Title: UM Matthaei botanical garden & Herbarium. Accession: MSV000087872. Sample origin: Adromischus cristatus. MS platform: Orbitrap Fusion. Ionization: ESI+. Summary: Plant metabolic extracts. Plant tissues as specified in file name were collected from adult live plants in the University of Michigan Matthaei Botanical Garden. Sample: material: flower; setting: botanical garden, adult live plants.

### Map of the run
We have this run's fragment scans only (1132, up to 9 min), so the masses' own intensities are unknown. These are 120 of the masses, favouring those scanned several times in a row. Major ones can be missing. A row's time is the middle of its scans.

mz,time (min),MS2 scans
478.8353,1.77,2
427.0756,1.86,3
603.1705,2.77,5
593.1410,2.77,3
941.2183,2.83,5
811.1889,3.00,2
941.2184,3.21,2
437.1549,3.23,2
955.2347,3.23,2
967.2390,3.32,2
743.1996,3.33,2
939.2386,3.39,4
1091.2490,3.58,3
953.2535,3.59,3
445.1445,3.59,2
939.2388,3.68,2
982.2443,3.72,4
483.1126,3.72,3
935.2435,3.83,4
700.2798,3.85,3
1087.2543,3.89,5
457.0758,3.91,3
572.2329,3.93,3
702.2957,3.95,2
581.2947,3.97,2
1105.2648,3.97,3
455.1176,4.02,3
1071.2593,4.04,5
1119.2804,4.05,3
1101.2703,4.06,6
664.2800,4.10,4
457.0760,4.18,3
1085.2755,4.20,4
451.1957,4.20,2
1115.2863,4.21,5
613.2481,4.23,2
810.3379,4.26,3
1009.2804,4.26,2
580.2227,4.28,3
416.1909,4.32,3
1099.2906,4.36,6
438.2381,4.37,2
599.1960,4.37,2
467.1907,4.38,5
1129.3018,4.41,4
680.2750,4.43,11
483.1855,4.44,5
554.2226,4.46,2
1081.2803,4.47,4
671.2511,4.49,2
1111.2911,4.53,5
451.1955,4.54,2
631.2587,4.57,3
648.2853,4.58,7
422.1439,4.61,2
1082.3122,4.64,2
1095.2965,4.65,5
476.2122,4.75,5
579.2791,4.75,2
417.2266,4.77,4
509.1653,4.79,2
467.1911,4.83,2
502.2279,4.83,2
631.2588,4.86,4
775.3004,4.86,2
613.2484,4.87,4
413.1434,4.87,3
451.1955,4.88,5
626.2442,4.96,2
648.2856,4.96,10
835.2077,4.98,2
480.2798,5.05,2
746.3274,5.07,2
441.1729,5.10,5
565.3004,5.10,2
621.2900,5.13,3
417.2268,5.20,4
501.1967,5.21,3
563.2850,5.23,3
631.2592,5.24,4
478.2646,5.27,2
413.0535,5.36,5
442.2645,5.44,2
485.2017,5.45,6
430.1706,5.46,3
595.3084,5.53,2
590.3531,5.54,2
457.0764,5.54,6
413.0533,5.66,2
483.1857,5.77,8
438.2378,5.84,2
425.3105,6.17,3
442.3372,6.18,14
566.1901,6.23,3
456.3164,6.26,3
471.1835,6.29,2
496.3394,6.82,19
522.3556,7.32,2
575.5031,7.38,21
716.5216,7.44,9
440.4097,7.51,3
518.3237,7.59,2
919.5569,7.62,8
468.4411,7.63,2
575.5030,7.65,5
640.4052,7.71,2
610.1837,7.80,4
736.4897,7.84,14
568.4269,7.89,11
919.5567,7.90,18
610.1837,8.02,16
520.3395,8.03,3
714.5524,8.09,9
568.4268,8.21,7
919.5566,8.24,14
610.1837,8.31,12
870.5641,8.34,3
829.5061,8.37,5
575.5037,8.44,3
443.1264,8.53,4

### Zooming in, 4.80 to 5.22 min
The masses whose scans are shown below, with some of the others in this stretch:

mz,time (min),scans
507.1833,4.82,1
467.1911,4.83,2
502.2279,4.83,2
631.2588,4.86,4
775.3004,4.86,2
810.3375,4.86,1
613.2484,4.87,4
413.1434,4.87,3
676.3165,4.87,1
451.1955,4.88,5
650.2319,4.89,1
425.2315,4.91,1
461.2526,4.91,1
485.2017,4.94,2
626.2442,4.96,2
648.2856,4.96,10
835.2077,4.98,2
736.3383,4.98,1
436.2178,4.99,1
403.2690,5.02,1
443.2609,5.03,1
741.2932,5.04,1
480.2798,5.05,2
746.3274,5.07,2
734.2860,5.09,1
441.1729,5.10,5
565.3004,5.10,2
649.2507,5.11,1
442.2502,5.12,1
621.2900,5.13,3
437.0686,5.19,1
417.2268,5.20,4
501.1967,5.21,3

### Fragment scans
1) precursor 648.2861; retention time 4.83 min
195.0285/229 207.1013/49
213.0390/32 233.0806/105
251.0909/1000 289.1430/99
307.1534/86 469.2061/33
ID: Likely formula C29H42O15 ([M+NH4]+, ion C29H46NO15+).
Peak assignments:
  m/z 195.0285 C9H7O5+
  m/z 207.1013 C12H15O3+
  m/z 233.0806 C13H13O4+
  m/z 251.0909 C13H15O5+
  m/z 289.1430 C17H21O4+
  m/z 307.1534 C17H23O5+

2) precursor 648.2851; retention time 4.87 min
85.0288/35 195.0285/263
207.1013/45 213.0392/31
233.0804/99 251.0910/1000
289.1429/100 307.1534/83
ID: Likely formula C29H42O15 ([M+NH4]+, ion C29H46NO15+).
Peak assignments:
  m/z 195.0285 C9H7O5+
  m/z 207.1013 C12H15O3+
  m/z 233.0804 C13H13O4+
  m/z 251.0910 C13H15O5+
  m/z 289.1429 C17H21O4+
  m/z 307.1534 C17H23O5+

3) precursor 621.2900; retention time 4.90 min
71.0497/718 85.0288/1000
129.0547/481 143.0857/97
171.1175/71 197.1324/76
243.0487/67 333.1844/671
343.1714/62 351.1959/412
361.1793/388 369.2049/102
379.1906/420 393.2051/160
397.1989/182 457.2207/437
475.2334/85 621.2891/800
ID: Likely formula C32H44O12 ([M+H]+, ion C32H45O12+).
Peak assignments:
  m/z 71.0497 C4H7O+
  m/z 85.0288 C4H5O2+
  m/z 129.0547 C6H9O3+
  m/z 143.0857 C11H11+
  m/z 171.1175 C13H15+
  m/z 197.1324 C15H17+
  m/z 333.1844 C23H25O2+
  m/z 351.1959 C23H27O3+
  m/z 379.1906 C24H27O4+
  m/z 393.2051 C25H29O4+
  m/z 475.2334 C26H35O8+
  m/z 621.2891 precursor
Candidates for C32H44O12 [M+H]+, with the chance of each:
  CC(=O)OC1CC2(O)C3CCC4(O)CC(OC5OC(C)C(O)C(O)C5O)CCC4(C=O)C3CCC2(C)C1c1ccc(=O)oc1 (in silico), p=0.07
  CC(=O)OC1CC2(C=O)C3CCC4(C)C(c5ccc(=O)oc5)CCC4(O)C3CCC2(O)CC1OC1OC(C)C(O)C(O)C1O (in silico), p=0.04
  something else, p=0.89

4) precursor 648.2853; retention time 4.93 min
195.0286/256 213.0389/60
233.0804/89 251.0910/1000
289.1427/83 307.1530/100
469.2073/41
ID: Likely formula C29H42O15 ([M+NH4]+, ion C29H46NO15+).
Peak assignments:
  m/z 195.0286 C9H7O5+
  m/z 213.0389 C9H9O6+
  m/z 233.0804 C13H13O4+
  m/z 251.0910 C13H15O5+
  m/z 289.1427 C17H21O4+
  m/z 469.2073 C23H33O10+

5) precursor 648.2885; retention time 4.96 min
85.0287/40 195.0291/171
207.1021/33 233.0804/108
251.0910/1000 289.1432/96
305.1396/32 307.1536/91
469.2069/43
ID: Likely formula C29H42O15 ([M+NH4]+, ion C29H46NO15+).
Peak assignments:
  m/z 195.0291 C9H7O5+
  m/z 233.0804 C13H13O4+
  m/z 251.0910 C13H15O5+
  m/z 289.1432 C17H21O4+
  m/z 307.1536 C17H23O5+
  m/z 469.2069 C23H33O10+

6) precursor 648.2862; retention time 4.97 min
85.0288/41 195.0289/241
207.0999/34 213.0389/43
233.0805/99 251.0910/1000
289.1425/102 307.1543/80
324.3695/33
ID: Likely formula C29H42O15 ([M+NH4]+, ion C29H46NO15+).
Peak assignments:
  m/z 85.0288 C4H5O2+
  m/z 195.0289 C9H7O5+
  m/z 213.0389 C9H9O6+
  m/z 233.0805 C13H13O4+
  m/z 251.0910 C13H15O5+
  m/z 289.1425 C17H21O4+
  m/z 307.1543 C17H23O5+

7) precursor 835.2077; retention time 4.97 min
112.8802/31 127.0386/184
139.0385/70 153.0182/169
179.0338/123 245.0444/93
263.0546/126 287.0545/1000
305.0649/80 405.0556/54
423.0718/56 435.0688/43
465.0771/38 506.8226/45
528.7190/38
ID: By mass alone: 139.0385 C7H7O3+, 127.0386 C6H7O3+.

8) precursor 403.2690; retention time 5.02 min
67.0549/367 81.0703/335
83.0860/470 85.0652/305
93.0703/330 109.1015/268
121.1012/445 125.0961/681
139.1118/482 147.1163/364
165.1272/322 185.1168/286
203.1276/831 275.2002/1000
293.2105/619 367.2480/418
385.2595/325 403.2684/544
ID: Ranked ion formulas (unconfirmed): C21H39O7+ 0.88. The first would be C21H38O7 as [M+H]+. If C21H39O7+: peaks explained: 385.2595 C21H37O6+, 367.2480 C21H35O5+, 293.2105 C18H29O3+, 275.2002 C18H27O2+, 203.1276 C10H19O4+, 185.1168 C10H17O3+, 165.1272 C11H17O+, 147.1163 C11H15+, 139.1118 C9H15O+, 125.0961 C8H13O+, 121.1012 C9H13+, 109.1015 C8H13+, 93.0703 C7H9+, 85.0652 C5H9O+, 83.0860 C6H11+, 81.0703 C6H9+, 67.0549 C5H7+. Precursor loses H2O to 385.2595, 2 H2O to 367.2480.

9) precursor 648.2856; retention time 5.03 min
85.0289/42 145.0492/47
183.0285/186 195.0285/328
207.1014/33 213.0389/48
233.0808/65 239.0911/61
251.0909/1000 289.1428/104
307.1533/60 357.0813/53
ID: Likely formula C29H42O15 ([M+NH4]+, ion C29H46NO15+).
Peak assignments:
  m/z 85.0289 C4H5O2+
  m/z 145.0492 C6H9O4+
  m/z 183.0285 C8H7O5+
  m/z 195.0285 C9H7O5+
  m/z 213.0389 C9H9O6+
  m/z 233.0808 C13H13O4+
  m/z 239.0911 C12H15O5+
  m/z 251.0909 C13H15O5+
  m/z 289.1428 C17H21O4+
  m/z 307.1533 C17H23O5+
  m/z 357.0813 C15H17O10+

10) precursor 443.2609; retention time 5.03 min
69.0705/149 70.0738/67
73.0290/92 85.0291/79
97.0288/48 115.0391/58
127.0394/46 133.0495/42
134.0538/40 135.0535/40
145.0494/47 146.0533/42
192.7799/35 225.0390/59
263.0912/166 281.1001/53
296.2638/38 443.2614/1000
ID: By mass alone: 145.0494 C6H9O4+, 133.0495 C5H9O4+, 127.0394 C6H7O3+, 115.0391 C5H7O3+, 97.0288 C5H5O2+.

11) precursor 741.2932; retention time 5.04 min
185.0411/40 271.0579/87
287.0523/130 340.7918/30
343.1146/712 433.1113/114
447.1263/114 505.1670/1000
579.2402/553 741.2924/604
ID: Likely formula C33H50O17 ([M+Na]+, ion C33H50NaO17+). This scan alone may not settle the call.
Peak assignments:
  m/z 185.0411 C6H10NaO5+
  m/z 271.0579 C13H12NaO5+
  m/z 287.0523 C13H12NaO6+
  m/z 343.1146 C17H20NaO6+
  m/z 433.1113 C19H22NaO10+
  m/z 447.1263 C20H24NaO10+
  m/z 505.1670 C23H30NaO11+
  m/z 579.2402 C27H40NaO12+
  m/z 741.2924 precursor

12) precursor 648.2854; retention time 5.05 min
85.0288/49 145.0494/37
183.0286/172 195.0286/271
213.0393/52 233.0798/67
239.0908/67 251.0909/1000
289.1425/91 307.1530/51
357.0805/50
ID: Likely formula C29H42O15 ([M+NH4]+, ion C29H46NO15+).
Peak assignments:
  m/z 85.0288 C4H5O2+
  m/z 183.0286 C8H7O5+
  m/z 195.0286 C9H7O5+
  m/z 213.0393 C9H9O6+
  m/z 239.0908 C12H15O5+
  m/z 251.0909 C13H15O5+
  m/z 289.1425 C17H21O4+
  m/z 307.1530 C17H23O5+

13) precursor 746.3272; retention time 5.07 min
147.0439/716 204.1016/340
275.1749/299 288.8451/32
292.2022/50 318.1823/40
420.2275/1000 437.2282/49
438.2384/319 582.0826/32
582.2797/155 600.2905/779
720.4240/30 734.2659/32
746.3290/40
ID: Ranked ion formulas (unconfirmed): C40H48N3O11+ 0.18.

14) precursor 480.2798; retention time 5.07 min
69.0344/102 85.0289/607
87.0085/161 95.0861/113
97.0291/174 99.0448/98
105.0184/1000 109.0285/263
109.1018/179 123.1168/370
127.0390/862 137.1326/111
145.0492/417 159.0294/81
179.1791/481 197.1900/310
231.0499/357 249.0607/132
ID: Likely formula C22H38O10 ([M+NH4]+, ion C22H42NO10+).
Peak assignments:
  m/z 69.0344 C4H5O+
  m/z 85.0289 C4H5O2+
  m/z 87.0085 C3H3O3+
  m/z 95.0861 C7H11+
  m/z 97.0291 C5H5O2+
  m/z 99.0448 C5H7O2+
  m/z 105.0184 C3H5O4+
  m/z 109.0285 C6H5O2+
  m/z 109.1018 C8H13+
  m/z 123.1168 C9H15+
  m/z 127.0390 C6H7O3+
  m/z 137.1326 C10H17+
  m/z 145.0492 C6H9O4+
  m/z 159.0294 C6H7O5+
  m/z 179.1791 C13H23+
  m/z 197.1900 C13H25O+
  m/z 231.0499 C9H11O7+
  m/z 249.0607 C9H13O8+

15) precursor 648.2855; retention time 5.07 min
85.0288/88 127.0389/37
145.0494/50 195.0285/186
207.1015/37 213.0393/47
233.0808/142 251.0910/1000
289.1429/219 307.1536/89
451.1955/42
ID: Likely formula C29H42O15 ([M+NH4]+, ion C29H46NO15+).
Peak assignments:
  m/z 85.0288 C4H5O2+
  m/z 145.0494 C6H9O4+
  m/z 195.0285 C9H7O5+
  m/z 213.0393 C9H9O6+
  m/z 233.0808 C13H13O4+
  m/z 251.0910 C13H15O5+
  m/z 289.1429 C17H21O4+
  m/z 307.1536 C17H23O5+
  m/z 451.1955 C23H31O9+

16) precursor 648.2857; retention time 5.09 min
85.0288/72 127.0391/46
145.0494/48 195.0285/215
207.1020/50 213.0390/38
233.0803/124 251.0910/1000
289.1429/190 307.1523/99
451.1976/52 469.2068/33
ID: Likely formula C29H42O15 ([M+NH4]+, ion C29H46NO15+).
Peak assignments:
  m/z 85.0288 C4H5O2+
  m/z 127.0391 C6H7O3+
  m/z 145.0494 C6H9O4+
  m/z 195.0285 C9H7O5+
  m/z 207.1020 C12H15O3+
  m/z 233.0803 C13H13O4+
  m/z 251.0910 C13H15O5+
  m/z 289.1429 C17H21O4+
  m/z 451.1976 C23H31O9+

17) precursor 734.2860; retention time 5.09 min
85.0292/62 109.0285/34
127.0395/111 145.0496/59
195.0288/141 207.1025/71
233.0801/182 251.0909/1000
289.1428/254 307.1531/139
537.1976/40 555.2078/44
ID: Likely formula C32H44O18 ([M+NH4]+, ion C32H48NO18+).
Peak assignments:
  m/z 85.0292 C4H5O2+
  m/z 127.0395 C6H7O3+
  m/z 145.0496 C6H9O4+
  m/z 195.0288 C9H7O5+
  m/z 207.1025 C12H15O3+
  m/z 233.0801 C13H13O4+
  m/z 251.0909 C13H15O5+
  m/z 289.1428 C17H21O4+
  m/z 307.1531 C17H23O5+
  m/z 537.1976 C26H33O12+
  m/z 555.2078 C26H35O13+

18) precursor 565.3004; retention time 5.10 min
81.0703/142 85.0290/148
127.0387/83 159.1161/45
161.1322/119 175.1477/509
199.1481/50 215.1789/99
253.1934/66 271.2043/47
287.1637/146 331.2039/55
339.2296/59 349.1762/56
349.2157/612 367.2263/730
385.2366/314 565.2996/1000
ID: Likely formula C30H44O10 ([M+H]+, ion C30H45O10+).
Peak assignments:
  m/z 81.0703 C6H9+
  m/z 85.0290 C4H5O2+
  m/z 127.0387 C6H7O3+
  m/z 159.1161 C12H15+
  m/z 161.1322 C12H17+
  m/z 175.1477 C13H19+
  m/z 199.1481 C15H19+
  m/z 215.1789 C16H23+
  m/z 287.1637 C18H23O3+
  m/z 367.2263 C24H31O3+
  m/z 385.2366 C24H33O4+
  m/z 565.2996 precursor
Candidates for C30H44O10 [M+H]+, with the chance of each:
  CC12CCC(OC3OC(CO)C(O)C(O)C3O)CC1CCC1C2CCC2(C)C(c3ccc(=O)oc3)C(O)CC12O, p=0.06
  CC12CCC(OC3OC(CO)C(O)C(O)C3O)CC1(O)CCC1C2CCC2(C)C(c3ccc(=O)oc3)CCC12O (in silico), p=0.05
  something else, p=0.89

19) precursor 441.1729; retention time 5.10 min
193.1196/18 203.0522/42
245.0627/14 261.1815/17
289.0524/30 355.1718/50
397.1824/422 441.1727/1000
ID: Likely formula C19H30O10 ([M+Na]+, ion C19H30NaO10+).
Peak assignments:
  m/z 193.1196 C10H18NaO2+
  m/z 203.0522 C6H12NaO6+
  m/z 289.0524 C9H14NaO9+
  m/z 355.1718 C16H28NaO7+
  m/z 397.1824 C18H30NaO8+
  m/z 441.1727 precursor

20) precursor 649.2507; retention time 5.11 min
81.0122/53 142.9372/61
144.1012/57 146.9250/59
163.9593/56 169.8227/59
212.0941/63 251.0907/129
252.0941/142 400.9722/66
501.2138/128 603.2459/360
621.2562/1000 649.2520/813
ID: Ranked ion formulas (unconfirmed): C36H38N2NaO8+ 0.38; C33H37N4O10+ 0.09. Precursor loses CO to 621.2562, CH2O2 to 603.2459.

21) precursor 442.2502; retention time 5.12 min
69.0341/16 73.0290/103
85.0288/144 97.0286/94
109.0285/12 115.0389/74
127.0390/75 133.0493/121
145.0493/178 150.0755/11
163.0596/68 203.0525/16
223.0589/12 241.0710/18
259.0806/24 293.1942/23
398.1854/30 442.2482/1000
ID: By mass alone: 145.0493 C6H9O4+, 133.0493 C5H9O4+, 127.0390 C6H7O3+, 115.0389 C5H7O3+, 109.0285 C6H5O2+, 97.0286 C5H5O2+, 85.0288 C4H5O2+.

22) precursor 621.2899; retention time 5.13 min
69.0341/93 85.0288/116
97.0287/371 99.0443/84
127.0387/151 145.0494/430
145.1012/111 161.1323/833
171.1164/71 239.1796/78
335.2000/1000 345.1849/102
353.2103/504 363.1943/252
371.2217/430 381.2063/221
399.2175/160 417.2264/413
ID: Likely formula C32H44O12 ([M+H]+, ion C32H45O12+). Class: Steroids and steroid derivatives.
Peak assignments:
  m/z 69.0341 C4H5O+
  m/z 85.0288 C4H5O2+
  m/z 97.0287 C5H5O2+
  m/z 99.0443 C5H7O2+
  m/z 127.0387 C6H7O3+
  m/z 145.0494 C6H9O4+
  m/z 145.1012 C11H13+
  m/z 161.1323 C12H17+
  m/z 171.1164 C13H15+
  m/z 239.1796 C18H23+
  m/z 335.2000 C23H27O2+
  m/z 353.2103 C23H29O3+
  m/z 371.2217 C23H31O4+
  m/z 381.2063 C24H29O4+
  m/z 399.2175 C24H31O5+
  m/z 417.2264 C24H33O6+
Candidates for C32H44O12 [M+H]+, with the chance of each:
  Lanceotoxin A, CC(=O)OC12CCC3C(CCC4(C)C(c5ccc(=O)oc5)CCC34O)C1(C=O)CCC(OC(=O)C(O)C(O)C(O)C(C)O)C2, p=0.09
  CC(=O)OC1C(O)C(CO)OC(OC2CCC3(C=O)C4CCC5(C)C(c6ccc(=O)oc6)CCC5(O)C4CCC3(O)C2)C1O (in silico), p=0.05
  something else, p=0.86

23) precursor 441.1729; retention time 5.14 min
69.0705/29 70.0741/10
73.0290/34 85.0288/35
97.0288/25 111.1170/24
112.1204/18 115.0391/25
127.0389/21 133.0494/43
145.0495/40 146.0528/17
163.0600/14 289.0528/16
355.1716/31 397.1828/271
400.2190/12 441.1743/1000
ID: Likely formula C19H30O10 ([M+Na]+, ion C19H30NaO10+). This scan alone may not settle the call.
Peak assignments:
  m/z 69.0705 C5H9+
  m/z 73.0290 C3H5O2+
  m/z 85.0288 C4H5O2+
  m/z 97.0288 C5H5O2+
  m/z 111.1170 C8H15+
  m/z 115.0391 C5H7O3+
  m/z 127.0389 C6H7O3+
  m/z 133.0494 C5H9O4+
  m/z 145.0495 C6H9O4+
  m/z 163.0600 C6H11O5+
  m/z 289.0528 C9H14NaO9+
  m/z 397.1828 C18H30NaO8+
  m/z 441.1743 precursor
Candidates for C19H30O10 [M+Na]+, with the chance of each:
  CC(C)C1=CC(OC2OC(COC(=O)CC(=O)O)C(O)C(O)C2O)C(C)(O)CC1, p=0.15
  C=CC(C)(O)CCC=C(C)COC1OC(COC(=O)CC(=O)O)C(O)C(O)C1O (in silico), p=0.04
  something else, p=0.81

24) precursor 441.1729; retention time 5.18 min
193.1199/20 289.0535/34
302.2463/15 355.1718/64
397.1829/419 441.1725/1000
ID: Likely formula C19H30O10 ([M+Na]+, ion C19H30NaO10+).
Peak assignments:
  m/z 193.1199 C10H18NaO2+
  m/z 289.0535 C9H14NaO9+
  m/z 355.1718 C16H28NaO7+
  m/z 397.1829 C18H30NaO8+
  m/z 441.1725 precursor

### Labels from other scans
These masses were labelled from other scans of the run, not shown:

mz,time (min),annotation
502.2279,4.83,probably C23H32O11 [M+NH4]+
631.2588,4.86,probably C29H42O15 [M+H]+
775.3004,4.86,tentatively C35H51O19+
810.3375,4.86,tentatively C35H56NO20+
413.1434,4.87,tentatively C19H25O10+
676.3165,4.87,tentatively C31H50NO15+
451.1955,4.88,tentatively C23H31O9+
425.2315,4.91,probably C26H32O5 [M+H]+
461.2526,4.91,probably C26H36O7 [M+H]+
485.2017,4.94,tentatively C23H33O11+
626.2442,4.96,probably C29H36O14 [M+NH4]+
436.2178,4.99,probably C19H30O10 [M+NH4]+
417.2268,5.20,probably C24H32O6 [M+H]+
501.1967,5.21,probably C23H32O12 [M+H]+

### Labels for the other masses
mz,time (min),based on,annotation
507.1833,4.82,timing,probably [M+Na]+ of the molecule that gives 502.2279 (C23H32O11)
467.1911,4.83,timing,probably [M+H-H2O]+ of the molecule that gives 502.2279 (C23H32O11)
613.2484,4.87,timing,probably [M+H-H2O]+ of the molecule that gives 631.2588 (C29H42O15)
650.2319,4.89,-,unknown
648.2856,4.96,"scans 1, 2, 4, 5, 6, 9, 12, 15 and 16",probably C29H42O15 [M+NH4]+
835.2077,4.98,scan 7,unknown
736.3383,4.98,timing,probably [M+NH4]+ of the molecule that gives 741.2932 (C33H50O17)
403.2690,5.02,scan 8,unknown
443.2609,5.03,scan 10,unknown
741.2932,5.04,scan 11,probably C33H50O17 [M+Na]+
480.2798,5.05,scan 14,probably C22H38O10 [M+NH4]+
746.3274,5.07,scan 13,unknown
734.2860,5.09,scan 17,probably C32H44O18 [M+NH4]+
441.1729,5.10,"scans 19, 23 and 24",probably C19H30O10 [M+Na]+
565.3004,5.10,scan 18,probably C30H44O10 [M+H]+
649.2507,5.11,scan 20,unknown
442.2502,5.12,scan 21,unknown
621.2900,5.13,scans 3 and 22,probably C32H44O12 [M+H]+
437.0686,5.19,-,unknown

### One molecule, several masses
- At 4.83 min, 3 masses probably come from one molecule, C23H32O11: 502.2279 [M+NH4]+, 507.1833 [M+Na]+ and 467.1911 [M+H-H2O]+.
- At 4.86 min, 2 masses probably come from one molecule, C29H42O15: 631.2588 [M+H]+ and 613.2484 [M+H-H2O]+.
- At 5.04 min, 2 masses probably come from one molecule, C33H50O17: 741.2932 [M+Na]+ and 736.3383 [M+NH4]+.